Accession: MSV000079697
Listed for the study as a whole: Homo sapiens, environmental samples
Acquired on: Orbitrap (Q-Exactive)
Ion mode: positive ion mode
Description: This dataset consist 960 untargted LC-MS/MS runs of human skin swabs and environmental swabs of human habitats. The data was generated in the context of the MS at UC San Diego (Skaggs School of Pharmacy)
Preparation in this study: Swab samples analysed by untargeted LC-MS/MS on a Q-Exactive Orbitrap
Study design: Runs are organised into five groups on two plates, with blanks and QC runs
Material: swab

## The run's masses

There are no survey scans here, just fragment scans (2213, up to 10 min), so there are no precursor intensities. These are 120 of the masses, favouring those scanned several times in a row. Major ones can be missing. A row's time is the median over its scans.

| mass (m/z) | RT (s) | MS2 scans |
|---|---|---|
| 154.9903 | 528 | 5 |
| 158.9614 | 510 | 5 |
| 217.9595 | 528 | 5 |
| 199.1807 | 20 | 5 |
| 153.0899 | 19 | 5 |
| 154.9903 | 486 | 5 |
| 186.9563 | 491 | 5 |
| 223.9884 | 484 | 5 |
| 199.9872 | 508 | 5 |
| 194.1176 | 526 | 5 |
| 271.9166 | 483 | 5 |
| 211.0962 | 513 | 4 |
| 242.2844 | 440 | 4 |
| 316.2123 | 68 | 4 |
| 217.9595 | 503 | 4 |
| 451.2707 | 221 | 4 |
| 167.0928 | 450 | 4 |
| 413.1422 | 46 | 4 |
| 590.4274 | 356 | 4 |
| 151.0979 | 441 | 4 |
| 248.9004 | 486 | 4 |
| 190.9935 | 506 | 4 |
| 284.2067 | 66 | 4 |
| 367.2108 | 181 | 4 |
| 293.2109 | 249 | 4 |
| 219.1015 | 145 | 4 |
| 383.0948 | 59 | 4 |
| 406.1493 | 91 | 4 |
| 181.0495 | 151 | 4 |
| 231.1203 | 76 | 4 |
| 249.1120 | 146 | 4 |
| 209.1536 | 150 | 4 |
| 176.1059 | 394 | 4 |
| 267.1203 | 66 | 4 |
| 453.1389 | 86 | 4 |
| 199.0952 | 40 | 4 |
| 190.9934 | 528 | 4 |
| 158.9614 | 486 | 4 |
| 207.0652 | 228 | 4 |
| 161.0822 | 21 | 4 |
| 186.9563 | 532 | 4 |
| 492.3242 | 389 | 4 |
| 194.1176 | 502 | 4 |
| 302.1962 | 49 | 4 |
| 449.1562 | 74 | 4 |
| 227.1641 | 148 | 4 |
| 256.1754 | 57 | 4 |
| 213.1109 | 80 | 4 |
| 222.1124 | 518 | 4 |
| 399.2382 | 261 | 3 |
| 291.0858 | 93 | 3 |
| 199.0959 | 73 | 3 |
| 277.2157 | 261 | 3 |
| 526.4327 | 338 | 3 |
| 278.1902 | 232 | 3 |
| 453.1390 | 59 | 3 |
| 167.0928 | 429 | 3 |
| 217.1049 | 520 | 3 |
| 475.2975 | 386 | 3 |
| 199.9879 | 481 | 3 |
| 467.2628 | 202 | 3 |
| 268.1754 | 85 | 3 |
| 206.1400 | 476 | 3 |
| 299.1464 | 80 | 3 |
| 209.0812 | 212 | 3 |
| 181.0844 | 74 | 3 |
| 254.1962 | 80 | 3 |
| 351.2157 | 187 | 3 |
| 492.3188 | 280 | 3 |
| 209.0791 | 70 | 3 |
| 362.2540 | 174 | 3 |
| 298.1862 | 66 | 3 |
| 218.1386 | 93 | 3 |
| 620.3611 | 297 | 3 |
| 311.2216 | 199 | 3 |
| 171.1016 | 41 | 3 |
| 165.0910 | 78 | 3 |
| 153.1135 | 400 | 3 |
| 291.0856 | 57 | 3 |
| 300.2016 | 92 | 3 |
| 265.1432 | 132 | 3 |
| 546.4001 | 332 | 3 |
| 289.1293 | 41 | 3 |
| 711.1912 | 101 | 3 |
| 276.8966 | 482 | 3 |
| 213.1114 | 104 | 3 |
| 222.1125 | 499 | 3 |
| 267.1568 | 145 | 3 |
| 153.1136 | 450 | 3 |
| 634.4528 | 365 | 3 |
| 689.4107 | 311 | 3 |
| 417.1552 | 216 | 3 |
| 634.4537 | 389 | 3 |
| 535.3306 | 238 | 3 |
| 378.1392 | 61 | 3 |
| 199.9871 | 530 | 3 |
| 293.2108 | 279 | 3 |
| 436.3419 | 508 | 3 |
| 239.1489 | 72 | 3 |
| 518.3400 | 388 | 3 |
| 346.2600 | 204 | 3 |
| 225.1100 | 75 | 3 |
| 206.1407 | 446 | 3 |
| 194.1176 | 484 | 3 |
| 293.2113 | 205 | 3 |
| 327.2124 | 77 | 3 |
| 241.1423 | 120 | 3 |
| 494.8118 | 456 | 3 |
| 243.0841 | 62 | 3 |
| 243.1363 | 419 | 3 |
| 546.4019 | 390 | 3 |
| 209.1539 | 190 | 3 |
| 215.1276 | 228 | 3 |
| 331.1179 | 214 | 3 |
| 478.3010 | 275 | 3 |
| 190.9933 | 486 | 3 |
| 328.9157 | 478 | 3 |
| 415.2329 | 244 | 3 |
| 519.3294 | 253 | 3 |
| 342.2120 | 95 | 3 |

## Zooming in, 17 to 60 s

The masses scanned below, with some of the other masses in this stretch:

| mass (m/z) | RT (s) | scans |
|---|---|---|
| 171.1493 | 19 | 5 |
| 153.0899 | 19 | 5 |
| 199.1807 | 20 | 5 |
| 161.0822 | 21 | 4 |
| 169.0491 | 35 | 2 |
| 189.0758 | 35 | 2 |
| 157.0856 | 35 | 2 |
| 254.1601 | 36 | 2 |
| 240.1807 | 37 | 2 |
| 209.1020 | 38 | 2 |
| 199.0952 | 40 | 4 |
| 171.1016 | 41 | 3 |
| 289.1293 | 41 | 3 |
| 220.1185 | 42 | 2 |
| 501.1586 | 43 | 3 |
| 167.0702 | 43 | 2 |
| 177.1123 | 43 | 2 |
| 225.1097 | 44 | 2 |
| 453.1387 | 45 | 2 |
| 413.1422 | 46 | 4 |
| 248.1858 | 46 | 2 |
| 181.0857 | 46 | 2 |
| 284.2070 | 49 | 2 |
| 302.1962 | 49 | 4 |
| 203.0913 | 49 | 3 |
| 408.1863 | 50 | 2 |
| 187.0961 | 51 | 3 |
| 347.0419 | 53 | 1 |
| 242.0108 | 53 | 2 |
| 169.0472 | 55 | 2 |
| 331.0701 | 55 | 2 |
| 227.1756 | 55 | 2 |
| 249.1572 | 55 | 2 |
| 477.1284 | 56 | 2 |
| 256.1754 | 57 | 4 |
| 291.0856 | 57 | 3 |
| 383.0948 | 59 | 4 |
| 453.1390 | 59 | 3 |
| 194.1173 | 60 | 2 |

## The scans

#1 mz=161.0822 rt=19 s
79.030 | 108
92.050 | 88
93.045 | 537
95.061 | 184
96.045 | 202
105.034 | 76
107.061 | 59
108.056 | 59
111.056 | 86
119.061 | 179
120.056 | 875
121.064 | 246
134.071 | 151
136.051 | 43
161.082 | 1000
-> Ion formula C8H9N4+; adduct and structure open. Confidence 0.97.
Peak assignments: 79.030 = C4H3N2+ (loss of C4H6N2); 92.050 = C6H6N+ (loss of C2H3N3); 93.045 = C5H5N2+ (loss of C3H4N2); 95.061 = C5H7N2+ (loss of C3H2N2); 107.061 = C6H7N2+ (loss of C2H2N2); 108.056 = C5H6N3+ (loss of C3H3N); 119.061 = C7H7N2+ (loss of CH2N2); 120.056 = C6H6N3+ (loss of C2H3N); 121.064 = C6H7N3+•; 134.071 = C7H8N3+ (loss of HCN); 161.082 = C8H9N4+ precursor

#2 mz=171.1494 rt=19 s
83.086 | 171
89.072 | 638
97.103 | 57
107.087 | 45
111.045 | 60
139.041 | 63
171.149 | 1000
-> Ion C9H19N2O+, likely [M+H]+ of C9H18N2O; structure open. Confidence 0.91.
Peak assignments: 83.086 = C6H11+ (loss of C3H8N2O); 89.072 = C3H9N2O+ (loss of C6H10); 171.149 = C9H19N2O+ precursor
Chance of each structure for C9H18N2O [M+H]+: 0.25 3-Cyclohexyl-1,1-dimethylurea, CN(C)C(=O)NC1CCCCC1; 0.05 1-Cyclohexyl-3-ethylurea, CCNC(=O)NC1CCCCC1; 0.70 none of these

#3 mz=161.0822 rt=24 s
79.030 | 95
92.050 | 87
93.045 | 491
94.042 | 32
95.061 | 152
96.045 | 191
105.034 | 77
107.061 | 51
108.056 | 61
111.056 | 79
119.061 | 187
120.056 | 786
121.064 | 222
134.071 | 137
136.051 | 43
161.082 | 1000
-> Ion formula C8H9N4+; adduct and structure open. Confidence 0.97.
Peak assignments: 79.030 = C4H3N2+ (loss of C4H6N2); 92.050 = C6H6N+ (loss of C2H3N3); 93.045 = C5H5N2+ (loss of C3H4N2); 95.061 = C5H7N2+ (loss of C3H2N2); 107.061 = C6H7N2+ (loss of C2H2N2); 108.056 = C5H6N3+ (loss of C3H3N); 119.061 = C7H7N2+ (loss of CH2N2); 120.056 = C6H6N3+ (loss of C2H3N); 121.064 = C6H7N3+•; 134.071 = C7H8N3+ (loss of HCN); 161.082 = C8H9N4+ precursor

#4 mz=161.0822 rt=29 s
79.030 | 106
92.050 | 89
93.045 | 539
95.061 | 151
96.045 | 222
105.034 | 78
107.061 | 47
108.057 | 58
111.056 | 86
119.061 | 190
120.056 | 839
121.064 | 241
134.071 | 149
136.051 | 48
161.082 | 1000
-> Ion formula C8H9N4+; adduct and structure open. Confidence 0.97.
Peak assignments: 79.030 = C4H3N2+ (loss of C4H6N2); 92.050 = C6H6N+ (loss of C2H3N3); 93.045 = C5H5N2+ (loss of C3H4N2); 95.061 = C5H7N2+ (loss of C3H2N2); 107.061 = C6H7N2+ (loss of C2H2N2); 119.061 = C7H7N2+ (loss of CH2N2); 120.056 = C6H6N3+ (loss of C2H3N); 121.064 = C6H7N3+•; 134.071 = C7H8N3+ (loss of HCN); 161.082 = C8H9N4+ precursor

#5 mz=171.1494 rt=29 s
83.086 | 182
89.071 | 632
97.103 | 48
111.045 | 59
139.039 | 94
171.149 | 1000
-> Ion C9H19N2O+, likely [M+H]+ of C9H18N2O; structure open. Confidence 0.91.
Peak assignments: 83.086 = C6H11+ (loss of C3H8N2O); 89.071 = C3H9N2O+ (loss of C6H10); 171.149 = C9H19N2O+ precursor
Chance of each structure for C9H18N2O [M+H]+: 0.25 3-Cyclohexyl-1,1-dimethylurea, CN(C)C(=O)NC1CCCCC1; 0.05 1-Cyclohexyl-3-ethylurea, CCNC(=O)NC1CCCCC1; 0.70 none of these

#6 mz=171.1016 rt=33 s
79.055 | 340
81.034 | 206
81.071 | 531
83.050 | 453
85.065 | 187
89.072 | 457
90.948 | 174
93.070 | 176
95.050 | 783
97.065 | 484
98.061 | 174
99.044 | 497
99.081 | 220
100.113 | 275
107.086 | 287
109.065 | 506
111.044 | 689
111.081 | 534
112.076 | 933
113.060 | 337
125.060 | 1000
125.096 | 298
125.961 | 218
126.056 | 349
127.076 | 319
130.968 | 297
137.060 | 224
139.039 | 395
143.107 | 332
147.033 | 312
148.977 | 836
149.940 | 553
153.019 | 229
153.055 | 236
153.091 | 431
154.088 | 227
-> Ion C9H15O3+, likely [M+H]+ of C9H14O3; structure open. Confidence 0.95.
Peak assignments: 79.055 = C6H7+ (loss of C3H8O3); 81.034 = C5H5O+ (loss of C4H10O2); 81.071 = C6H9+ (loss of C3H6O3); 83.050 = C5H7O+ (loss of C4H8O2); 85.065 = C5H9O+ (loss of C4H6O2); 93.070 = C7H9+ (loss of C2H6O3); 95.050 = C6H7O+ (loss of C3H8O2); 97.065 = C6H9O+ (loss of C3H6O2); 99.044 = C5H7O2+ (loss of C4H8O); 99.081 = C6H11O+ (loss of C3H4O2); 107.086 = C8H11+ (loss of CH2O2 + H2O); 109.065 = C7H9O+ (loss of C2H6O2); 111.044 = C6H7O2+ (loss of C3H8O); 111.081 = C7H11O+ (loss of C2H4O2); 113.060 = C6H9O2+ (loss of C3H6O); 125.060 = C7H9O2+ (loss of C2H6O); 127.076 = C7H11O2+ (loss of C2H4O); 137.060 = C8H9O2+; 143.107 = C8H15O2+ (loss of CO); 153.091 = C9H13O2+ (loss of H2O)
Chance of each structure for C9H14O3 [M+H]+: 0.10 4-hydroxybut-2-enyl 2-methylbut-2-enoate, CC=C(C)C(=O)OCC=CCO; 0.90 none of these

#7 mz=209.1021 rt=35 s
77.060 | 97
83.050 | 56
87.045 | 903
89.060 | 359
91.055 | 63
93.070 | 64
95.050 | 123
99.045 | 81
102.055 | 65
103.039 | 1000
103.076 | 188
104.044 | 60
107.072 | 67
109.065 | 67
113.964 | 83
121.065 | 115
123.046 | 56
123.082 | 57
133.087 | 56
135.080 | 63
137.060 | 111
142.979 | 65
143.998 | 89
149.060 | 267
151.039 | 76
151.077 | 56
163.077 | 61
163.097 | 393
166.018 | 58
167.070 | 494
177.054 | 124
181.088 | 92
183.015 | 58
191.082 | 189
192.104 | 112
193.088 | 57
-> Ion formula C8H17O6+; adduct and structure open. Confidence 0.97.
Peak assignments: 77.060 = C3H9O2+ (loss of C5H8O4); 87.045 = C4H7O2+ (loss of C4H10O4); 89.060 = C4H9O2+ (loss of C4H8O4); 91.055 = C7H7+; 93.070 = C7H9+; 95.050 = C6H7O+; 99.045 = C5H7O2+; 103.039 = C4H7O3+ (loss of C4H10O3); 103.076 = C5H11O2+ (loss of C3H6O4); 109.065 = C7H9O+; 137.060 = C8H9O2+; 163.097 = C7H15O4+ (loss of CH2O2)

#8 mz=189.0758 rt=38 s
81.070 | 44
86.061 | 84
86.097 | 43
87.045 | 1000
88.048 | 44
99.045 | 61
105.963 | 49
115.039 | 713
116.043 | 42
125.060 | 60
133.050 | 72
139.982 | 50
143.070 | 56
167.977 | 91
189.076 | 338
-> Ion formula C8H13O5+; adduct and structure open. Confidence 0.99.
Peak assignments: 81.070 = C6H9+ (loss of C2H4O5); 87.045 = C4H7O2+ (loss of C4H6O3); 99.045 = C5H7O2+ (loss of C3H6O3); 115.039 = C5H7O3+ (loss of C3H6O2); 125.060 = C7H9O2+ (loss of CH2O2 + H2O); 133.050 = C5H9O4+ (loss of C3H4O); 143.070 = C7H11O3+ (loss of CH2O2); 189.076 = C8H13O5+ precursor

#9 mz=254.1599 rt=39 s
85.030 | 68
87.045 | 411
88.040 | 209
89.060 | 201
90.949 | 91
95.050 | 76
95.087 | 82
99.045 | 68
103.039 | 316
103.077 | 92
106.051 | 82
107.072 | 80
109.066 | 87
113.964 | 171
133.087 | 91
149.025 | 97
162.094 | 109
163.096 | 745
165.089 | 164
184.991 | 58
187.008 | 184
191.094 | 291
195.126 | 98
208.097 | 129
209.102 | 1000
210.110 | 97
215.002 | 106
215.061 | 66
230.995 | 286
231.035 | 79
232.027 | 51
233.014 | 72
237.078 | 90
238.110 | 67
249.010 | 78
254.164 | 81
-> Ion formula C10H24NO6+; adduct and structure open. Confidence 0.94.
Peak assignments: 87.045 = C4H7O2+; 89.060 = C4H9O2+ (loss of C6H15NO4); 99.045 = C5H7O2+; 103.039 = C4H7O3+; 163.096 = C7H15O4+ (loss of C3H9NO2); 209.102 = C8H17O6+ (loss of C2H7N)

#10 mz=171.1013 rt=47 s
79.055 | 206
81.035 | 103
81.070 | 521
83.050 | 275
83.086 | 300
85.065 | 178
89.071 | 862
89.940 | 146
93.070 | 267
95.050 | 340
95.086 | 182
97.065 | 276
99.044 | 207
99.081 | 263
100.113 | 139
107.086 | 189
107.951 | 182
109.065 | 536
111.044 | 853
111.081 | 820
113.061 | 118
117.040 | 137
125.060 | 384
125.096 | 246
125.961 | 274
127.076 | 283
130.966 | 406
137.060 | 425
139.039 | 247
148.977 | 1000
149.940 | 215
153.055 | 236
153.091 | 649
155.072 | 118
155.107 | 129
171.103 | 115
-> Ion C9H15O3+, likely [M+H]+ of C9H14O3; structure open. Confidence 0.98.
Peak assignments: 79.055 = C6H7+ (loss of C3H8O3); 81.070 = C6H9+ (loss of C3H6O3); 83.050 = C5H7O+ (loss of C4H8O2); 83.086 = C6H11+ (loss of C3H4O3); 85.065 = C5H9O+ (loss of C4H6O2); 93.070 = C7H9+ (loss of C2H6O3); 95.050 = C6H7O+ (loss of C3H8O2); 95.086 = C7H11+ (loss of C2H4O3); 97.065 = C6H9O+ (loss of C3H6O2); 99.044 = C5H7O2+ (loss of C4H8O); 99.081 = C6H11O+ (loss of C3H4O2); 107.086 = C8H11+ (loss of CH2O2 + H2O); 109.065 = C7H9O+ (loss of C2H6O2); 111.044 = C6H7O2+ (loss of C3H8O); 111.081 = C7H11O+ (loss of C2H4O2); 125.060 = C7H9O2+ (loss of C2H6O); 127.076 = C7H11O2+ (loss of C2H4O); 137.060 = C8H9O2+; 153.091 = C9H13O2+ (loss of H2O); 171.103 = C9H15O3+ precursor

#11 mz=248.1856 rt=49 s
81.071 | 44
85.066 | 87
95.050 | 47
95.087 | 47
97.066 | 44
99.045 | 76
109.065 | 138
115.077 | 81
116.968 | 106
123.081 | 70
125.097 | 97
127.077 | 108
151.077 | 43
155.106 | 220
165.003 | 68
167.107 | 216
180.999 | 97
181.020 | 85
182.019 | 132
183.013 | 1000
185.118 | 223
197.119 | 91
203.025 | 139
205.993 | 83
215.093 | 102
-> Ion C12H26NO4+, likely [M+NH4]+ of C12H22O4; structure open. Much of the strong signal is not assigned to this ion.

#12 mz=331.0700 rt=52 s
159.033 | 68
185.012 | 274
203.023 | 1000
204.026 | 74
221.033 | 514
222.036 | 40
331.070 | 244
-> Mass differences fit C6H10O4 to 185.012. Ranked ion formulas (unconfirmed): C11H15N4O6S+, score 0.34. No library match.

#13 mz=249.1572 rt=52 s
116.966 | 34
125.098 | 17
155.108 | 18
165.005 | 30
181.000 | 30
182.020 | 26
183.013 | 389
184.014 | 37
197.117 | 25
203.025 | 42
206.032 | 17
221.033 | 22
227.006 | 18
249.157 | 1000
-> Ion formula C12H22N2NaO2+; adduct and structure open. Another ion of the same compound would help confirm this.

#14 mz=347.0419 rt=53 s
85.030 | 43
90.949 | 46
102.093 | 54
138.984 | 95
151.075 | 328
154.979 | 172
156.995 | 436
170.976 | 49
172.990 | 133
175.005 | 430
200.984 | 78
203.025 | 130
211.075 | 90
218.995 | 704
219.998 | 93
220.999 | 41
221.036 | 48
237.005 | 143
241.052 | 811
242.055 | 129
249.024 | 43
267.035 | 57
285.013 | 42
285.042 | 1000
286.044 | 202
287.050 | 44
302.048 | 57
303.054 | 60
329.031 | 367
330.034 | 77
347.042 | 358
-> Likely metal adduct ion. Confidence 0.59.

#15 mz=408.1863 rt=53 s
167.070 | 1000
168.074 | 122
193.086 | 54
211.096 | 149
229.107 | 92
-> [M+NH4]+ of C17H26O10; a weak lead is COc1cc(CC(O)CO)cc(OC)c1OC1OC(CO)C(O)C(O)C1O or something close to it. Confidence 0.53.
Peak assignments: 167.070 = C9H11O3+; 193.086 = C11H13O3+; 211.096 = C11H15O4+ (loss of C6H15NO6); 229.107 = C11H17O5+ (loss of C6H13NO5)

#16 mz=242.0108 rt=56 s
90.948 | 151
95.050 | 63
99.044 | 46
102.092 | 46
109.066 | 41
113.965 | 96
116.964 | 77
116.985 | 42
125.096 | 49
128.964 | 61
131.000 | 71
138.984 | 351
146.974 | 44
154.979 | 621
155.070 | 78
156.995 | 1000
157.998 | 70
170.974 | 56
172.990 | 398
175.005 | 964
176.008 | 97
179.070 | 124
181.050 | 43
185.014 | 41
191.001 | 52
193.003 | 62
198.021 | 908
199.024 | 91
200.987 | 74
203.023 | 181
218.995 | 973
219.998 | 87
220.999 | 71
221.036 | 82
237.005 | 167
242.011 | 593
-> Likely iron adduct ion: FeC8H12NO4+. Confidence 0.91.

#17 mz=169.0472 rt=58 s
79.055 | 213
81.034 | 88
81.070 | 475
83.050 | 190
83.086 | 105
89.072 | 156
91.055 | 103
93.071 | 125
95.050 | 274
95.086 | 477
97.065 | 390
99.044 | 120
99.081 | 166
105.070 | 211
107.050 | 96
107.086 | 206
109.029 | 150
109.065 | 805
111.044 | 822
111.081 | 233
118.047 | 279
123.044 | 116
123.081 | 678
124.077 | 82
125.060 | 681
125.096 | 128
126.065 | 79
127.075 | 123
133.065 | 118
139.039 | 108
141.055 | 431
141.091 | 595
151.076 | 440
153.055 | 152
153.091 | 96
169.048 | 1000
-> Tentative composition C6H10NaO4+. A better scan would help confirm this.

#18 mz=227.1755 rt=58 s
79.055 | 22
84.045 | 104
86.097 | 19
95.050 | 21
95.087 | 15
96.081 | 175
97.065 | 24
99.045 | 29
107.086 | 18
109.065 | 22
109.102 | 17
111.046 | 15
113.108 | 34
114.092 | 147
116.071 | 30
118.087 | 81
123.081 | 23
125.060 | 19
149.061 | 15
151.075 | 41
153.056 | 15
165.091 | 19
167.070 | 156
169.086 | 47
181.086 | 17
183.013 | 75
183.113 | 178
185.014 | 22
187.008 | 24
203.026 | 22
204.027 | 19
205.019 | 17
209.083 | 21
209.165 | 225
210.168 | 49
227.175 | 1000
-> Ion formula C12H23N2O2+; adduct and structure open. A better scan would help confirm this. Confidence 0.91.
Peak assignments: 79.055 = C6H7+ (loss of C6H16N2O2); 84.045 = C4H6NO+ (loss of C8H17NO); 86.097 = C5H12N+ (loss of C7H11NO2); 95.050 = C6H7O+ (loss of C6H16N2O); 96.081 = C6H10N+ (loss of C6H13NO2); 97.065 = C6H9O+ (loss of C6H14N2O); 99.045 = C5H7O2+ (loss of C7H16N2); 107.086 = C8H11+ (loss of C4H12N2O2); 109.065 = C7H9O+ (loss of C5H14N2O); 109.102 = C8H13+ (loss of C4H10N2O2); 113.108 = C6H13N2+ (loss of C6H10O2); 114.092 = C6H12NO+ (loss of C6H11NO); 116.071 = C5H10NO2+ (loss of C7H13N); 118.087 = C5H12NO2+ (loss of C7H11N); 125.060 = C7H9O2+ (loss of C5H14N2); 183.113 = C9H15N2O2+ (loss of C3H8); 209.165 = C12H21N2O+ (loss of H2O); 227.175 = C12H23N2O2+ precursor

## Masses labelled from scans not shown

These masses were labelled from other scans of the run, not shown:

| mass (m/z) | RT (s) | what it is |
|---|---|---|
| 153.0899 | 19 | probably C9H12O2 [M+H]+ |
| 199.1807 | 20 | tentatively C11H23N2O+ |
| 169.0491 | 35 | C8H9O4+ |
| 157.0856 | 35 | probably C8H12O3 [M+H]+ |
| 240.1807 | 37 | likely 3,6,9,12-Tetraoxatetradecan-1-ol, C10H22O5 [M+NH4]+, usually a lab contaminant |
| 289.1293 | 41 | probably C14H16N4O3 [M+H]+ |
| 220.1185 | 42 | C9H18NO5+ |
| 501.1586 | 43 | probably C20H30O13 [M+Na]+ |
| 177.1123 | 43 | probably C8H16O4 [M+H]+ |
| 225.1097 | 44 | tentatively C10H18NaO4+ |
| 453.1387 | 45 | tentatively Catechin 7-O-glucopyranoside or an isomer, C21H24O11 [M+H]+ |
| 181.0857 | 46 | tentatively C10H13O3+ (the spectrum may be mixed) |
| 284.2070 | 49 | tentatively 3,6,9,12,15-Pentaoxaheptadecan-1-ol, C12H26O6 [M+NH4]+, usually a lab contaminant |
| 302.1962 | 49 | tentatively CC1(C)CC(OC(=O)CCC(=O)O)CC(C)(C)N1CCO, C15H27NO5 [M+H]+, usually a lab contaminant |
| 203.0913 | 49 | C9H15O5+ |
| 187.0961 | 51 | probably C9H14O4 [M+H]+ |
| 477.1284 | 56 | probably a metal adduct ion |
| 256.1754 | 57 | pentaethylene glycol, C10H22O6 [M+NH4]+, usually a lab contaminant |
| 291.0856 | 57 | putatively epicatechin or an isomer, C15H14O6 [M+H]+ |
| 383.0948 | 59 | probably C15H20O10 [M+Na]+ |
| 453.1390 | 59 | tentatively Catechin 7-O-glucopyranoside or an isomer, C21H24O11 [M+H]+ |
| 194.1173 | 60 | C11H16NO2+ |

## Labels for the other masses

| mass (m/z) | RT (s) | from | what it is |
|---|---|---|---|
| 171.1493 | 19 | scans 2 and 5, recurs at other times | probably C9H18N2O [M+H]+ (perhaps background, or a peak's tail) |
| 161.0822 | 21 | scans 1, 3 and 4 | C8H9N4+ |
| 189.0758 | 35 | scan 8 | C8H13O5+ |
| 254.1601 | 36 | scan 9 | C10H24NO6+ |
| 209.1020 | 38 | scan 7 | C8H17O6+ |
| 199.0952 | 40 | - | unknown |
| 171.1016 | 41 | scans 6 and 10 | probably C9H14O3 [M+H]+ |
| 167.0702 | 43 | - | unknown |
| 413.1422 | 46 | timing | probably [M+Na]+ of the molecule that gives 408.1863 (tentatively COc1cc(CC(O)CO)cc(OC)c1OC1OC(CO)C(O)C(O)C1O or an isomer) |
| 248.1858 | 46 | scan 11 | probably C12H22O4 [M+NH4]+ (the spectrum may be mixed) |
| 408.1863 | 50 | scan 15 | tentatively COc1cc(CC(O)CO)cc(OC)c1OC1OC(CO)C(O)C(O)C1O or an isomer, C17H26O10 [M+NH4]+ |
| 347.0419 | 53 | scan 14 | probably a metal adduct ion |
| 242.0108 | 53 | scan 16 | probably an iron adduct ion |
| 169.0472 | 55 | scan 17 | tentatively C6H10NaO4+ |
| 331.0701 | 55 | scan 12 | unknown |
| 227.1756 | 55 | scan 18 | probably C12H23N2O2+ |
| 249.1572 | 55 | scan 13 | probably C12H22N2NaO2+ |

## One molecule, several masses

- At 50 s, 2 masses probably come from one molecule, tentatively COc1cc(CC(O)CO)cc(OC)c1OC1OC(CO)C(O)C(O)C1O or an isomer (C17H26O10): 408.1863 [M+NH4]+ and 413.1422 [M+Na]+.